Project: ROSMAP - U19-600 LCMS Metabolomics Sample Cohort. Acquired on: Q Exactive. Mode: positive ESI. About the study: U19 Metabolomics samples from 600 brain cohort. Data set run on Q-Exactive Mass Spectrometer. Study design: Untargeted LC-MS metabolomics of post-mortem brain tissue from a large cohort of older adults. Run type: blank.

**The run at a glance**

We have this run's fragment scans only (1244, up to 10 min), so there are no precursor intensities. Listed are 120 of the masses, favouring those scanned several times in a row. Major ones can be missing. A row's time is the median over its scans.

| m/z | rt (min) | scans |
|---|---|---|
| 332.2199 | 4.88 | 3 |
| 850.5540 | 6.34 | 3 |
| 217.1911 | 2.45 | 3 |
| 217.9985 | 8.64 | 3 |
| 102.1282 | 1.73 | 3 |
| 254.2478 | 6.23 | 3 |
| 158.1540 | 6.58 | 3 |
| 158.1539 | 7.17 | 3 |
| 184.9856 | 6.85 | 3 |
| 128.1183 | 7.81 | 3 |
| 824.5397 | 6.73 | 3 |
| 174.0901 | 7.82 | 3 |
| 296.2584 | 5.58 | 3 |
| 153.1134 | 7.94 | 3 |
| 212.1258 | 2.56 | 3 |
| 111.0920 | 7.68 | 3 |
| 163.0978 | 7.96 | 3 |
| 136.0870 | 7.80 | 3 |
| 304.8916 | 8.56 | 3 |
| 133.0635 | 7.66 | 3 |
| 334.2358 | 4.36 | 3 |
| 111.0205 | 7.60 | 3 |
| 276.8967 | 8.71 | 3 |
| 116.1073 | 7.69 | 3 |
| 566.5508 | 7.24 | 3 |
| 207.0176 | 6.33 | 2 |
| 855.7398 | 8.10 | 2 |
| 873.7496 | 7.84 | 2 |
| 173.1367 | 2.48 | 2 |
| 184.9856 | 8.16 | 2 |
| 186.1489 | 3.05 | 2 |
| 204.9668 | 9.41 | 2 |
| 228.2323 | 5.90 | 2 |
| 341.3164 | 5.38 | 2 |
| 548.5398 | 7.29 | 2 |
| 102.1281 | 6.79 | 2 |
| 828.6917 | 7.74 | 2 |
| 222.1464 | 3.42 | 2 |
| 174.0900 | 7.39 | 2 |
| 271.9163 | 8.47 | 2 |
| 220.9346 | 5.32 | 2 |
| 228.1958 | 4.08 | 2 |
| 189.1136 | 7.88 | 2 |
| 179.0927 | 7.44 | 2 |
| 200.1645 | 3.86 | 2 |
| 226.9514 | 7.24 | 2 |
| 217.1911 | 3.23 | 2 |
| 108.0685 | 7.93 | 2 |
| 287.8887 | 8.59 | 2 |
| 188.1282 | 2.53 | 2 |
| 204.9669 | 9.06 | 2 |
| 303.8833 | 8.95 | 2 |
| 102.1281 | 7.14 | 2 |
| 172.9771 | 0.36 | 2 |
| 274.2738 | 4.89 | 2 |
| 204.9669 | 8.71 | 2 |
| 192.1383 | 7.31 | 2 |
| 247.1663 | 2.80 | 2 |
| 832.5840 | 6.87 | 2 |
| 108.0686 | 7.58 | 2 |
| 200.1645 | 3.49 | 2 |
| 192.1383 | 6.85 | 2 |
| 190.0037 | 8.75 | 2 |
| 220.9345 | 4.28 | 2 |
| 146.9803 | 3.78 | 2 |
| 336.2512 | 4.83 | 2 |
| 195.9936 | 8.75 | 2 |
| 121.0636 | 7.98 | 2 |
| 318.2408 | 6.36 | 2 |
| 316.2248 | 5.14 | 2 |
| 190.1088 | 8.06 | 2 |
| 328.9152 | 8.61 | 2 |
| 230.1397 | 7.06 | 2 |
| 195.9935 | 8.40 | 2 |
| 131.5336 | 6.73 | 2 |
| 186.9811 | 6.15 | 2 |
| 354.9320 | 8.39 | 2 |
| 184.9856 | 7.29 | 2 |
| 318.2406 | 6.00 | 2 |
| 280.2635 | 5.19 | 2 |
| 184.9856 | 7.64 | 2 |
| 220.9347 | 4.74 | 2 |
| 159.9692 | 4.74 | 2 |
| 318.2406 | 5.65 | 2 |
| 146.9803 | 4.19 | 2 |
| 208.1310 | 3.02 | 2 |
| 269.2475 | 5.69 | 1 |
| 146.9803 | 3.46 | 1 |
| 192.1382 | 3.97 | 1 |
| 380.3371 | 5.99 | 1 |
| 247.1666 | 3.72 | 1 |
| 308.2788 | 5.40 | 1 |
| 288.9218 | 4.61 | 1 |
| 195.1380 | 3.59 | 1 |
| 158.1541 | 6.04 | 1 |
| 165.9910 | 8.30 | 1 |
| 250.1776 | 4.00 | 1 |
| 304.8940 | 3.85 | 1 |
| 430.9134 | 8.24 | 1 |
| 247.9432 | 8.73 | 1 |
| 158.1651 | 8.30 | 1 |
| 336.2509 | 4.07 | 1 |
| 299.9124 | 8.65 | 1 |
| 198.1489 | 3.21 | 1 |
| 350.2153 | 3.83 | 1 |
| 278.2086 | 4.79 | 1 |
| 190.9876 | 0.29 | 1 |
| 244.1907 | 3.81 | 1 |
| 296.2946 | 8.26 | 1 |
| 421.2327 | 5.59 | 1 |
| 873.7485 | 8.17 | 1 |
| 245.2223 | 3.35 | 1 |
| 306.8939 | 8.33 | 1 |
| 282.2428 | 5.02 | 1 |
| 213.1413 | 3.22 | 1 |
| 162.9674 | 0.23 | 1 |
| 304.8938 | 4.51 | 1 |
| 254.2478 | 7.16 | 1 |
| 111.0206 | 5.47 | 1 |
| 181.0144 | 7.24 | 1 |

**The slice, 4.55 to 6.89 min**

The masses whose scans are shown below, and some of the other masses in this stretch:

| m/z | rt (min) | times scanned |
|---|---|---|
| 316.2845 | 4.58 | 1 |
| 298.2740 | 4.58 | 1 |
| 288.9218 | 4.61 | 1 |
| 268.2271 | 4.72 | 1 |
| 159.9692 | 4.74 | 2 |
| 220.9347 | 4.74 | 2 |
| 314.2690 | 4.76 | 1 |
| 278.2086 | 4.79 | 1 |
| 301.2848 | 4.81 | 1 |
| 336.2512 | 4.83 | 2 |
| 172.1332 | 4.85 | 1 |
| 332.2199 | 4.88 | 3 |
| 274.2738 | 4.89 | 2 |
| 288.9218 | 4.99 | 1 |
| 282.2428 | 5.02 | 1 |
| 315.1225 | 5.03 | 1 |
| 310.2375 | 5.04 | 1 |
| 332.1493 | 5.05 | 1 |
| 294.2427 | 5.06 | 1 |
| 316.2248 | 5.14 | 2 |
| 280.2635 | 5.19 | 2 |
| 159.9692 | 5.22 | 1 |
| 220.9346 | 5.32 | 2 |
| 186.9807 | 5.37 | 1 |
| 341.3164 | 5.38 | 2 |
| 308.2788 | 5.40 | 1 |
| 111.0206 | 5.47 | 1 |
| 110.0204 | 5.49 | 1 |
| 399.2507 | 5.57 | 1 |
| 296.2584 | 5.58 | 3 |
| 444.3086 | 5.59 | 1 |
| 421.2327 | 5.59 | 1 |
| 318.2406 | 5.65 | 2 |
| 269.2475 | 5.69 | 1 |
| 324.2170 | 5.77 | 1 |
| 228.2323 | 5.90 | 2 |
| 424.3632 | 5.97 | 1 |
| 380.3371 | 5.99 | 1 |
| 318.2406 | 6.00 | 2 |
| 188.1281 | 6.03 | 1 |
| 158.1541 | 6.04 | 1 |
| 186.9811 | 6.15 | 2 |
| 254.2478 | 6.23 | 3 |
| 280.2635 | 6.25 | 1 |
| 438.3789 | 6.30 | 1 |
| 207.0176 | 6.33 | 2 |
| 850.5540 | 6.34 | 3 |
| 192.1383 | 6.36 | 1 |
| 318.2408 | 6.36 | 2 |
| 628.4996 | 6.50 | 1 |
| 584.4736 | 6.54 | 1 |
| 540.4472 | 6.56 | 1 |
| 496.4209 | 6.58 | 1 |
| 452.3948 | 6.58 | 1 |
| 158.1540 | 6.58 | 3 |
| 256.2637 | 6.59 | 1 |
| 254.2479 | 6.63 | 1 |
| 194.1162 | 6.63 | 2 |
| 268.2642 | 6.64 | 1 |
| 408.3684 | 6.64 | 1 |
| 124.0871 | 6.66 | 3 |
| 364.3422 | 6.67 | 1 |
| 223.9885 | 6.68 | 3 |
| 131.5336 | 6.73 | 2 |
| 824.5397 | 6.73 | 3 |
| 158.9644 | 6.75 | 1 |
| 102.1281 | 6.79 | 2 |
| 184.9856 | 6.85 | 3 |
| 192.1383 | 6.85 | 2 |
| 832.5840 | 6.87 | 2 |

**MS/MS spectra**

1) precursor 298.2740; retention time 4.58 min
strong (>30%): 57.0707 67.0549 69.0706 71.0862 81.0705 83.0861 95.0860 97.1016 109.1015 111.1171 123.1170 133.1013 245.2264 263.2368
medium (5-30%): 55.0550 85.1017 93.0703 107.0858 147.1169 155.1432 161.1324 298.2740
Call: Ion formula C18H36NO2+; adduct and structure open. Confidence 1.00.
Fragment ions: 298.2740 C18H36NO2+ (precursor); 263.2368 C18H31O+ (loss of H2O + NH3); 245.2264 C18H29+ (loss of 2 H2O + NH3); 161.1324 C12H17+; 155.1432 C10H19O+; 147.1169 C11H15+; 133.1013 C10H13+; 123.1170 C9H15+; 111.1171 C8H15+; 109.1015 C8H13+; 107.0858 C8H11+; 97.1016 C7H13+; 95.0860 C7H11+; 93.0703 C7H9+; 85.1017 C6H13+; 83.0861 C6H11+; 81.0705 C6H9+; 71.0862 C5H11+; 69.0706 C5H9+; 67.0549 C5H7+; 57.0707 C4H9+; 55.0550 C4H7+

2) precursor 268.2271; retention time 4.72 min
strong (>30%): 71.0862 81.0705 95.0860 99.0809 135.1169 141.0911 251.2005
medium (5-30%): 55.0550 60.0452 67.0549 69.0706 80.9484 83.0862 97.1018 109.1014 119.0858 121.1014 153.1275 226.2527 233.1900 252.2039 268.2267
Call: Ion formula C16H30NO2+; adduct and structure open. Confidence 0.96.
Fragment ions: 268.2267 C16H30NO2+ (precursor); 251.2005 C16H27O2+ (loss of NH3); 233.1900 C16H25O+ (loss of H2O + NH3); 153.1275 C10H17O+; 141.0911 C8H13O2+; 135.1169 C10H15+; 121.1014 C9H13+; 119.0858 C9H11+; 109.1014 C8H13+; 99.0809 C6H11O+; 97.1018 C7H13+; 95.0860 C7H11+; 83.0862 C6H11+; 81.0705 C6H9+; 71.0862 C5H11+; 69.0706 C5H9+; 67.0549 C5H7+; 60.0452 C2H6NO+; 55.0550 C4H7+

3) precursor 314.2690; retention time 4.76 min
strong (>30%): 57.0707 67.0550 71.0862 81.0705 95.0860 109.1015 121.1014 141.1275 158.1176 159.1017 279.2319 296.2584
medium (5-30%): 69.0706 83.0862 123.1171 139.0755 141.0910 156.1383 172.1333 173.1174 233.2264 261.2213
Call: Ion formula C18H36NO3+; adduct and structure open. Confidence 1.00.
Fragment ions: 296.2584 C18H34NO2+ (loss of H2O); 279.2319 C18H31O2+ (loss of H2O + NH3); 261.2213 C18H29O+ (loss of 2 H2O + NH3); 233.2264 C17H29+; 173.1174 C9H17O3+; 172.1333 C9H18NO2+; 159.1017 C8H15O3+; 158.1176 C8H16NO2+; 156.1383 C9H18NO+; 141.1275 C9H17O+; 141.0910 C8H13O2+; 139.0755 C8H11O2+; 123.1171 C9H15+; 121.1014 C9H13+; 109.1015 C8H13+; 95.0860 C7H11+; 83.0862 C6H11+; 81.0705 C6H9+; 71.0862 C5H11+; 69.0706 C5H9+; 67.0550 C5H7+; 57.0707 C4H9+

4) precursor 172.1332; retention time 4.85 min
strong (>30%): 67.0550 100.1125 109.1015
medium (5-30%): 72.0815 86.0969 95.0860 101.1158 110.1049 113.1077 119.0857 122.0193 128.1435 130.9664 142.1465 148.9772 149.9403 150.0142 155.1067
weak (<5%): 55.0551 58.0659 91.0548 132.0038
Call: Ion formula C9H18NO2+; adduct and structure open. Confidence 1.00.
Fragment ions: 155.1067 C9H15O2+ (loss of NH3); 119.0857 C9H11+ (loss of 2 H2O + NH3); 109.1015 C8H13+ (loss of CH5NO2); 95.0860 C7H11+ (loss of C2H7NO2); 91.0548 C7H7+; 67.0550 C5H7+; 55.0551 C4H7+

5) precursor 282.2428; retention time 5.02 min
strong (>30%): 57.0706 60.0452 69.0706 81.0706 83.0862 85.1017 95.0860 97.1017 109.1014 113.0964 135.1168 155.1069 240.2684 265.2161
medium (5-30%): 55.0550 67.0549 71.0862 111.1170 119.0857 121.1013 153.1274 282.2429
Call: Ion formula C17H32NO2+; adduct and structure open. Confidence 0.97.
Fragment ions: 282.2429 C17H32NO2+ (precursor); 265.2161 C17H29O2+ (loss of NH3); 155.1069 C9H15O2+; 153.1274 C10H17O+; 135.1168 C10H15+; 121.1013 C9H13+; 119.0857 C9H11+; 113.0964 C7H13O+; 111.1170 C8H15+; 109.1014 C8H13+; 97.1017 C7H13+; 95.0860 C7H11+; 85.1017 C6H13+; 83.0862 C6H11+; 81.0706 C6H9+; 71.0862 C5H11+; 69.0706 C5H9+; 67.0549 C5H7+; 60.0452 C2H6NO+; 57.0706 C4H9+; 55.0550 C4H7+

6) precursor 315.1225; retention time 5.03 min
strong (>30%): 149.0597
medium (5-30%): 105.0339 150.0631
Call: [M+H]+ of C18H18O5, probably Diethylene glycol dibenzoate, O=C(OCCOCCOC(=O)c1ccccc1)c1ccccc1. Confidence 0.84.
Fragment ions: 149.0597 C9H9O2+ (piece *CCOC(=O)c1ccccc1); 105.0339 C7H5O+ benzoyl
Structure candidates for C18H18O5 [M+H]+, most likely first: Diethylene glycol dibenzoate, O=C(OCCOCCOC(=O)c1ccccc1)c1ccccc1, p=0.84; something else, p=0.16

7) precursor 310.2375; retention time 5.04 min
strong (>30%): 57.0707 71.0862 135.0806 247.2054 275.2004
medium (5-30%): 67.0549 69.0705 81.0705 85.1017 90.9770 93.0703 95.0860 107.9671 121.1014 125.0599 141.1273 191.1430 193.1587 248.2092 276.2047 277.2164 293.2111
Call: Ion formula C18H32NO3+; adduct and structure open. Confidence 0.99.
Fragment ions: 293.2111 C18H29O3+ (loss of NH3); 275.2004 C18H27O2+ (loss of H2O + NH3); 247.2054 C17H27O+ (loss of CH5NO2); 193.1587 C13H21O+; 191.1430 C13H19O+; 141.1273 C9H17O+; 135.0806 C9H11O+; 125.0599 C7H9O2+; 121.1014 C9H13+; 95.0860 C7H11+; 93.0703 C7H9+; 85.1017 C6H13+; 81.0705 C6H9+; 71.0862 C5H11+; 69.0705 C5H9+; 67.0549 C5H7+; 57.0707 C4H9+

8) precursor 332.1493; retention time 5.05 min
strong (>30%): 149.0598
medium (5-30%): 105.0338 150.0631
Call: Elutes with scan 6, and together they fit one molecule, C18H18O5, as [M+H]+ there and [M+NH4]+ here. C18H18O5, seen as [M+NH4]+; assigned to Diethylene glycol dibenzoate, O=C(OCCOCCOC(=O)c1ccccc1)c1ccccc1. Confidence 0.97. Likely class: Benzene and substituted derivatives.
Fragment ions: 149.0598 C9H9O2+ (piece *CCOC(=O)c1ccccc1); 105.0338 C7H5O+ benzoyl
Structure candidates for C18H18O5 [M+NH4]+, most likely first: Diethylene glycol dibenzoate, O=C(OCCOCCOC(=O)c1ccccc1)c1ccccc1, p=0.97; something else, p=0.03

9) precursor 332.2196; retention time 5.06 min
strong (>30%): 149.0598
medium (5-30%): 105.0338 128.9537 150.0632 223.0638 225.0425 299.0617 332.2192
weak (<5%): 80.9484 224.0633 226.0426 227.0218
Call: Ion formula C18H31NNaO3+; adduct and structure open. Another ion of the same compound would help confirm this. Confidence 0.97.
Fragment ions: 332.2192 C18H31NNaO3+ (precursor); 149.0598 C9H9O2+; 105.0338 C7H5O+

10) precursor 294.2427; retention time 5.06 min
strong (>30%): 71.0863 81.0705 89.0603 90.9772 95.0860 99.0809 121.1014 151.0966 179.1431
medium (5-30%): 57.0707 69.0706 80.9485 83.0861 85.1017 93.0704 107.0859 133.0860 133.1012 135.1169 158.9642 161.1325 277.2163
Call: Ion formula C18H32NO2+; adduct and structure open. Confidence 1.00.
Fragment ions: 277.2163 C18H29O2+ (loss of NH3); 179.1431 C12H19O+; 161.1325 C12H17+; 135.1169 C10H15+; 133.1012 C10H13+; 121.1014 C9H13+; 107.0859 C8H11+; 99.0809 C6H11O+; 95.0860 C7H11+; 93.0704 C7H9+; 85.1017 C6H13+; 83.0861 C6H11+; 81.0705 C6H9+; 71.0863 C5H11+; 69.0706 C5H9+; 57.0707 C4H9+

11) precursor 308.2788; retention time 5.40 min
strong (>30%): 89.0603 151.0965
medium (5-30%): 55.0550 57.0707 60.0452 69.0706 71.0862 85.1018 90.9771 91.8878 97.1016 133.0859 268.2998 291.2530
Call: Ion C16H38NO4+, likely [M+NH4]+ of C16H34O4; structure open. Confidence 0.96. Likely class: Organooxygen compounds.
Fragment ions: 291.2530 C16H35O4+ (loss of NH3); 151.0965 C6H15O4+; 97.1016 C7H13+; 85.1018 C6H13+; 71.0862 C5H11+; 69.0706 C5H9+; 57.0707 C4H9+; 55.0550 C4H7+
Structure candidates for C16H34O4 [M+NH4]+, most likely first: 2-[2-(2-decoxyethoxy)ethoxy]ethanol, CCCCCCCCCCOCCOCCOCCO, p=0.49; 2-[2-[2-(8-methylnonoxy)ethoxy]ethoxy]ethanol, CC(C)CCCCCCCOCCOCCOCCO, p=0.14; 2-[2-[2-(3-methylnonoxy)ethoxy]ethoxy]ethanol, CCCCCCC(C)CCOCCOCCOCCO, p=0.06; 2-[2-[2-(7-methylnonoxy)ethoxy]ethoxy]ethanol, CCC(C)CCCCCCOCCOCCOCCO, p=0.04; something else, p=0.27

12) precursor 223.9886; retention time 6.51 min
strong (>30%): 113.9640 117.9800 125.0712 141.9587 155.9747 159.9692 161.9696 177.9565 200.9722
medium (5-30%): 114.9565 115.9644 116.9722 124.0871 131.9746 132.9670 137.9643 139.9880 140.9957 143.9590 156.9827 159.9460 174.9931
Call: Likely inorganic or metal-containing ion. Confidence 0.80.

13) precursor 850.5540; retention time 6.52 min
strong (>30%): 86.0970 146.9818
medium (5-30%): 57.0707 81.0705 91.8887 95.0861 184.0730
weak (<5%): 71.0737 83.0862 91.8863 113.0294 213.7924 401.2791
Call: No confident formula. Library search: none.

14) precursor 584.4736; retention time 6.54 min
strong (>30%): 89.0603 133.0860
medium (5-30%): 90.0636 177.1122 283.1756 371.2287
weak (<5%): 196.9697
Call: [M+NH4]+ of C30H62O9; a weak lead is CCCCCCCCCCCCCCOCCOCCOCCOCCOCCOCCOCCOCCO or something close to it. Confidence 0.59. Likely class: Organooxygen compounds.
Fragment ions: 371.2287 C16H35O9+; 283.1756 C12H27O7+; 177.1122 C8H17O4+; 133.0860 C6H13O3+; 89.0603 C4H9O2+

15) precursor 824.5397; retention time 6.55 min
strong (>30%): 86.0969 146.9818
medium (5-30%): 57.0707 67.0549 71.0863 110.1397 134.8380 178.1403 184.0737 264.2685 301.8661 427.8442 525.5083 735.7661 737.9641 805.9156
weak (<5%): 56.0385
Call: No confident formula. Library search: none.

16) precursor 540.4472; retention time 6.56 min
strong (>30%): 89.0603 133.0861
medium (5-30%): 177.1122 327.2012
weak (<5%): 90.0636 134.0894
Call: [M+NH4]+ of C28H58O8; a weak lead is CCCCCCCCCCCCCCOCCOCCOCCOCCOCCOCCOCCO or something close to it. Confidence 0.60. Likely class: Organooxygen compounds.

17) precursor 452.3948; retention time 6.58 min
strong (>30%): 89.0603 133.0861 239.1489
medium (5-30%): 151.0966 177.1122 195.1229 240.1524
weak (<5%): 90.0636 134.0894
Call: [M+NH4]+ of C24H50O6; probably CCCCCCCCCCCCCCOCCOCCOCCOCCOCCO or a near isomer. Confidence 0.74. Likely class: Organooxygen compounds.
Fragment ions: 239.1489 C10H23O6+; 195.1229 C8H19O5+; 151.0966 C6H15O4+

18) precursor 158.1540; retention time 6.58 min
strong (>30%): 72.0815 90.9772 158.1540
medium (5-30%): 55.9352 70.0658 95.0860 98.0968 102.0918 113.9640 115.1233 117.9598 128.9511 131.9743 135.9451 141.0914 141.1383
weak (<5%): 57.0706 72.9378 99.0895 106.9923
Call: Ion C9H20NO+, likely [M+H]+ of C9H19NO; structure open.

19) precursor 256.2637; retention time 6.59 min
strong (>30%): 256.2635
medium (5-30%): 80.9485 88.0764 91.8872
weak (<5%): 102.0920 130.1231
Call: Ion C16H34NO+, likely [M+H]+ of C16H33NO; structure open. Confidence 0.83.
Fragment ions: 256.2635 C16H34NO+ (precursor); 130.1231 C7H16NO+; 102.0920 C5H12NO+; 88.0764 C4H10NO+

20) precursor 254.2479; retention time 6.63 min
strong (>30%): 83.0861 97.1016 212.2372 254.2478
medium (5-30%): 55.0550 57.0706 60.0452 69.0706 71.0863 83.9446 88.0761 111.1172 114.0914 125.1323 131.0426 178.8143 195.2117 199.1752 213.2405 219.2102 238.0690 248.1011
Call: Ion C16H32NO+, likely [M+H]+ of C16H31NO; structure open. Confidence 0.78.
Fragment ions: 254.2478 C16H32NO+ (precursor); 212.2372 C14H30N+ (loss of C2H2O); 195.2117 C14H27+ (loss of C2H5NO); 125.1323 C9H17+; 114.0914 C6H12NO+; 111.1172 C8H15+; 97.1016 C7H13+; 88.0761 C4H10NO+; 83.0861 C6H11+; 71.0863 C5H11+; 69.0706 C5H9+; 60.0452 C2H6NO+; 57.0706 C4H9+; 55.0550 C4H7+

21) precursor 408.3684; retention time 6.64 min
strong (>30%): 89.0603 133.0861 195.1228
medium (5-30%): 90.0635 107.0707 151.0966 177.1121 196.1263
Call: [M+NH4]+ of C22H46O5; a weak lead is 2-[2-[2-(2-tetradecoxyethoxy)ethoxy]ethoxy]ethanol, CCCCCCCCCCCCCCOCCOCCOCCOCCO or something close to it. Confidence 0.64. Likely class: Organooxygen compounds.
Fragment ions: 195.1228 C8H19O5+; 151.0966 C6H15O4+; 107.0707 C4H11O3+

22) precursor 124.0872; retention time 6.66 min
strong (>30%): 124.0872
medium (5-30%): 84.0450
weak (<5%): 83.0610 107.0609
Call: Ion formula C6H10N3+; adduct and structure open.

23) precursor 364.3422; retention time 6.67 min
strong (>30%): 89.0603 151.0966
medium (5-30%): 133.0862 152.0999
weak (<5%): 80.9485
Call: [M+NH4]+ of C20H42O4; a weak lead is 2-[2-(2-tetradecoxyethoxy)ethoxy]ethanol, CCCCCCCCCCCCCCOCCOCCOCCO or something close to it. Confidence 0.58. Likely class: Organooxygen compounds.
Fragment ions: 151.0966 C6H15O4+

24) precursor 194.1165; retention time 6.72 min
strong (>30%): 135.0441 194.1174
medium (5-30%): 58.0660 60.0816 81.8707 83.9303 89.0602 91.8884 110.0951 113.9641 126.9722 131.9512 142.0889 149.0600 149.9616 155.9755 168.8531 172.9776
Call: Mass differences fit C2H7N to 149.0600, C3H9N to 135.0441. No confident formula. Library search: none.

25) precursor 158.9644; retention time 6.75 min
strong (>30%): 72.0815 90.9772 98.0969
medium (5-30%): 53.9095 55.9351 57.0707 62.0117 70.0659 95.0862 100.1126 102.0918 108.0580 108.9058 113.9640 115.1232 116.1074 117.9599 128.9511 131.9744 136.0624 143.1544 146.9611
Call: Likely salt cluster ion. This scan alone may not settle the call. Confidence 0.78.

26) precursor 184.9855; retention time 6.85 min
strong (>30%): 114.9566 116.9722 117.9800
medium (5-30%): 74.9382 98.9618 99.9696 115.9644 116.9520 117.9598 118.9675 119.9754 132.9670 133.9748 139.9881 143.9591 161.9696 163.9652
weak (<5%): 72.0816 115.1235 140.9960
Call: Likely inorganic or metal-containing ion. This scan alone may not settle the call. Confidence 0.78.

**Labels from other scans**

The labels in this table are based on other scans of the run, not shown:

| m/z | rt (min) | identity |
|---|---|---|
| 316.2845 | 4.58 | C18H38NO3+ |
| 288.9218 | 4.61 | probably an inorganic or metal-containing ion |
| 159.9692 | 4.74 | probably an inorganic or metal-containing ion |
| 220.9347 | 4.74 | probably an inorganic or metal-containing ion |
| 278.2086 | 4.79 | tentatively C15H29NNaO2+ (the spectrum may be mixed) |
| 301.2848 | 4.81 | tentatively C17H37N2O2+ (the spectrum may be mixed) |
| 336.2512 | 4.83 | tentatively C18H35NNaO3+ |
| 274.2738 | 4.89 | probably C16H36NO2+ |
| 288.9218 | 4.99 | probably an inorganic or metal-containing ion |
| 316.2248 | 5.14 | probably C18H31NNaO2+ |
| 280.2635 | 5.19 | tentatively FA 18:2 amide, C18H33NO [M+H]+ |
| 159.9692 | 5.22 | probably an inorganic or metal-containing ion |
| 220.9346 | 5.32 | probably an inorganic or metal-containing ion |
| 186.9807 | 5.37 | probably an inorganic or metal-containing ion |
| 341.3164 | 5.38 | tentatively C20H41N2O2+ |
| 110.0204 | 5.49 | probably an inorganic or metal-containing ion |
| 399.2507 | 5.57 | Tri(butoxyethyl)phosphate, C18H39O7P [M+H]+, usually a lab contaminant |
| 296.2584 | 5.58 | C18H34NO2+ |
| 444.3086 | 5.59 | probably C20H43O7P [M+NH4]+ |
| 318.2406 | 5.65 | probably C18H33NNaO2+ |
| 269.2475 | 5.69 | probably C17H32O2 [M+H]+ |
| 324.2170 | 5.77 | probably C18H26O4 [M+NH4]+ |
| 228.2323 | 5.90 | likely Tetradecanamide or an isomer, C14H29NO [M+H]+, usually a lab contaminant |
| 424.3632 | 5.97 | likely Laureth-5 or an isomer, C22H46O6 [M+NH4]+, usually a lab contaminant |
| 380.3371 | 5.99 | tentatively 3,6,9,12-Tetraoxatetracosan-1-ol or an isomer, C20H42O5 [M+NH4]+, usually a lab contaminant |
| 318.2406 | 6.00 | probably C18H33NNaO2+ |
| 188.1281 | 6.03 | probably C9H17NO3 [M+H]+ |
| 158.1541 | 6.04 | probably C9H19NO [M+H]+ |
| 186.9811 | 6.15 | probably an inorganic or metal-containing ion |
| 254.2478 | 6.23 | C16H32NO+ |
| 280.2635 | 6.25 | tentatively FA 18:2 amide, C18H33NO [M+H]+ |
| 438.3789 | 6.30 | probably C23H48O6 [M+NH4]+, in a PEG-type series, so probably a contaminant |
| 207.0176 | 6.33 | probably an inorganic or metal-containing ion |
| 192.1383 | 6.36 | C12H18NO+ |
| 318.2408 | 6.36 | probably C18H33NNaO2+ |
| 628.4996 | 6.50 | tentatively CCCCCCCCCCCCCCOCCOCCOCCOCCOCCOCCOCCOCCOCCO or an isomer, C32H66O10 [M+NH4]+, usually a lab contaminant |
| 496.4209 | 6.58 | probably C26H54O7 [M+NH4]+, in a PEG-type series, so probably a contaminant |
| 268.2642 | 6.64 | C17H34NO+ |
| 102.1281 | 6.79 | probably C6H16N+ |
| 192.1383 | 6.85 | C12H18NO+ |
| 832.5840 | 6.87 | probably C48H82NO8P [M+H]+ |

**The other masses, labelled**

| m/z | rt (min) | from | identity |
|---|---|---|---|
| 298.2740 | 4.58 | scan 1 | C18H36NO2+ |
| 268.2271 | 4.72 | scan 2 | C16H30NO2+ |
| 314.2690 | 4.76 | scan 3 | C18H36NO3+ |
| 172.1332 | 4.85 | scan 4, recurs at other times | C9H18NO2+ (perhaps background, or a peak's tail) |
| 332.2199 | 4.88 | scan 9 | probably C18H31NNaO3+ |
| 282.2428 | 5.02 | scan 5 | C17H32NO2+ |
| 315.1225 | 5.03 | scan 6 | likely Diethylene glycol dibenzoate, C18H18O5 [M+H]+, usually a lab contaminant |
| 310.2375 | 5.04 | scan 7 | C18H32NO3+ |
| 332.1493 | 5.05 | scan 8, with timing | probably [M+NH4]+ of the molecule that gives 315.1225 (likely Diethylene glycol dibenzoate), usually a lab contaminant |
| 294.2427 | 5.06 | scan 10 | C18H32NO2+ |
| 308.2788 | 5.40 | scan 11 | probably C16H34O4 [M+NH4]+ |
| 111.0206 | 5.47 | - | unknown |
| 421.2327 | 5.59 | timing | probably [M+Na]+ of the molecule that gives 399.2507 (Tri(butoxyethyl)phosphate), usually a lab contaminant |
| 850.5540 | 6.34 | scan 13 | unknown |
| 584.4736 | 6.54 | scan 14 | tentatively CCCCCCCCCCCCCCOCCOCCOCCOCCOCCOCCOCCOCCO or an isomer, C30H62O9 [M+NH4]+, usually a lab contaminant |
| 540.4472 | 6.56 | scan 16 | tentatively CCCCCCCCCCCCCCOCCOCCOCCOCCOCCOCCOCCO or an isomer, C28H58O8 [M+NH4]+, usually a lab contaminant |
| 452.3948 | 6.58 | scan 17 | likely CCCCCCCCCCCCCCOCCOCCOCCOCCOCCO or an isomer, C24H50O6 [M+NH4]+, usually a lab contaminant |
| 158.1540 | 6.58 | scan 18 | probably C9H19NO [M+H]+ |
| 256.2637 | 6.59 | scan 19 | probably C16H33NO [M+H]+ |
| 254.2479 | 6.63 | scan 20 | probably C16H31NO [M+H]+ |
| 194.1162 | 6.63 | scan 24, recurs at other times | unknown (perhaps background, or a peak's tail) |
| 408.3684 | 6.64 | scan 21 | tentatively 2-[2-[2-(2-tetradecoxyethoxy)ethoxy]ethoxy]ethanol or an isomer, C22H46O5 [M+NH4]+, usually a lab contaminant |
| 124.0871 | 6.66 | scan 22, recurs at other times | probably C6H10N3+ (perhaps background, or a peak's tail) |
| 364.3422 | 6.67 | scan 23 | tentatively 2-[2-(2-tetradecoxyethoxy)ethoxy]ethanol or an isomer, C20H42O4 [M+NH4]+, usually a lab contaminant |
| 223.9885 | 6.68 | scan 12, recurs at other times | probably an inorganic or metal-containing ion (perhaps background, or a peak's tail) |
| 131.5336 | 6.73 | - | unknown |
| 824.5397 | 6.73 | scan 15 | unknown |
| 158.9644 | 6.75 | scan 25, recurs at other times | probably a salt cluster ion (perhaps background, or a peak's tail) |
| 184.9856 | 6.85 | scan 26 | probably an inorganic or metal-containing ion |

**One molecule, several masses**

- At 5.03 min, 2 masses probably come from one molecule, likely Diethylene glycol dibenzoate (C18H18O5), usually a lab contaminant: 315.1225 [M+H]+ and 332.1493 [M+NH4]+.
- At 5.57 min, 2 masses probably come from one molecule, Tri(butoxyethyl)phosphate (C18H39O7P), usually a lab contaminant: 399.2507 [M+H]+ and 421.2327 [M+Na]+.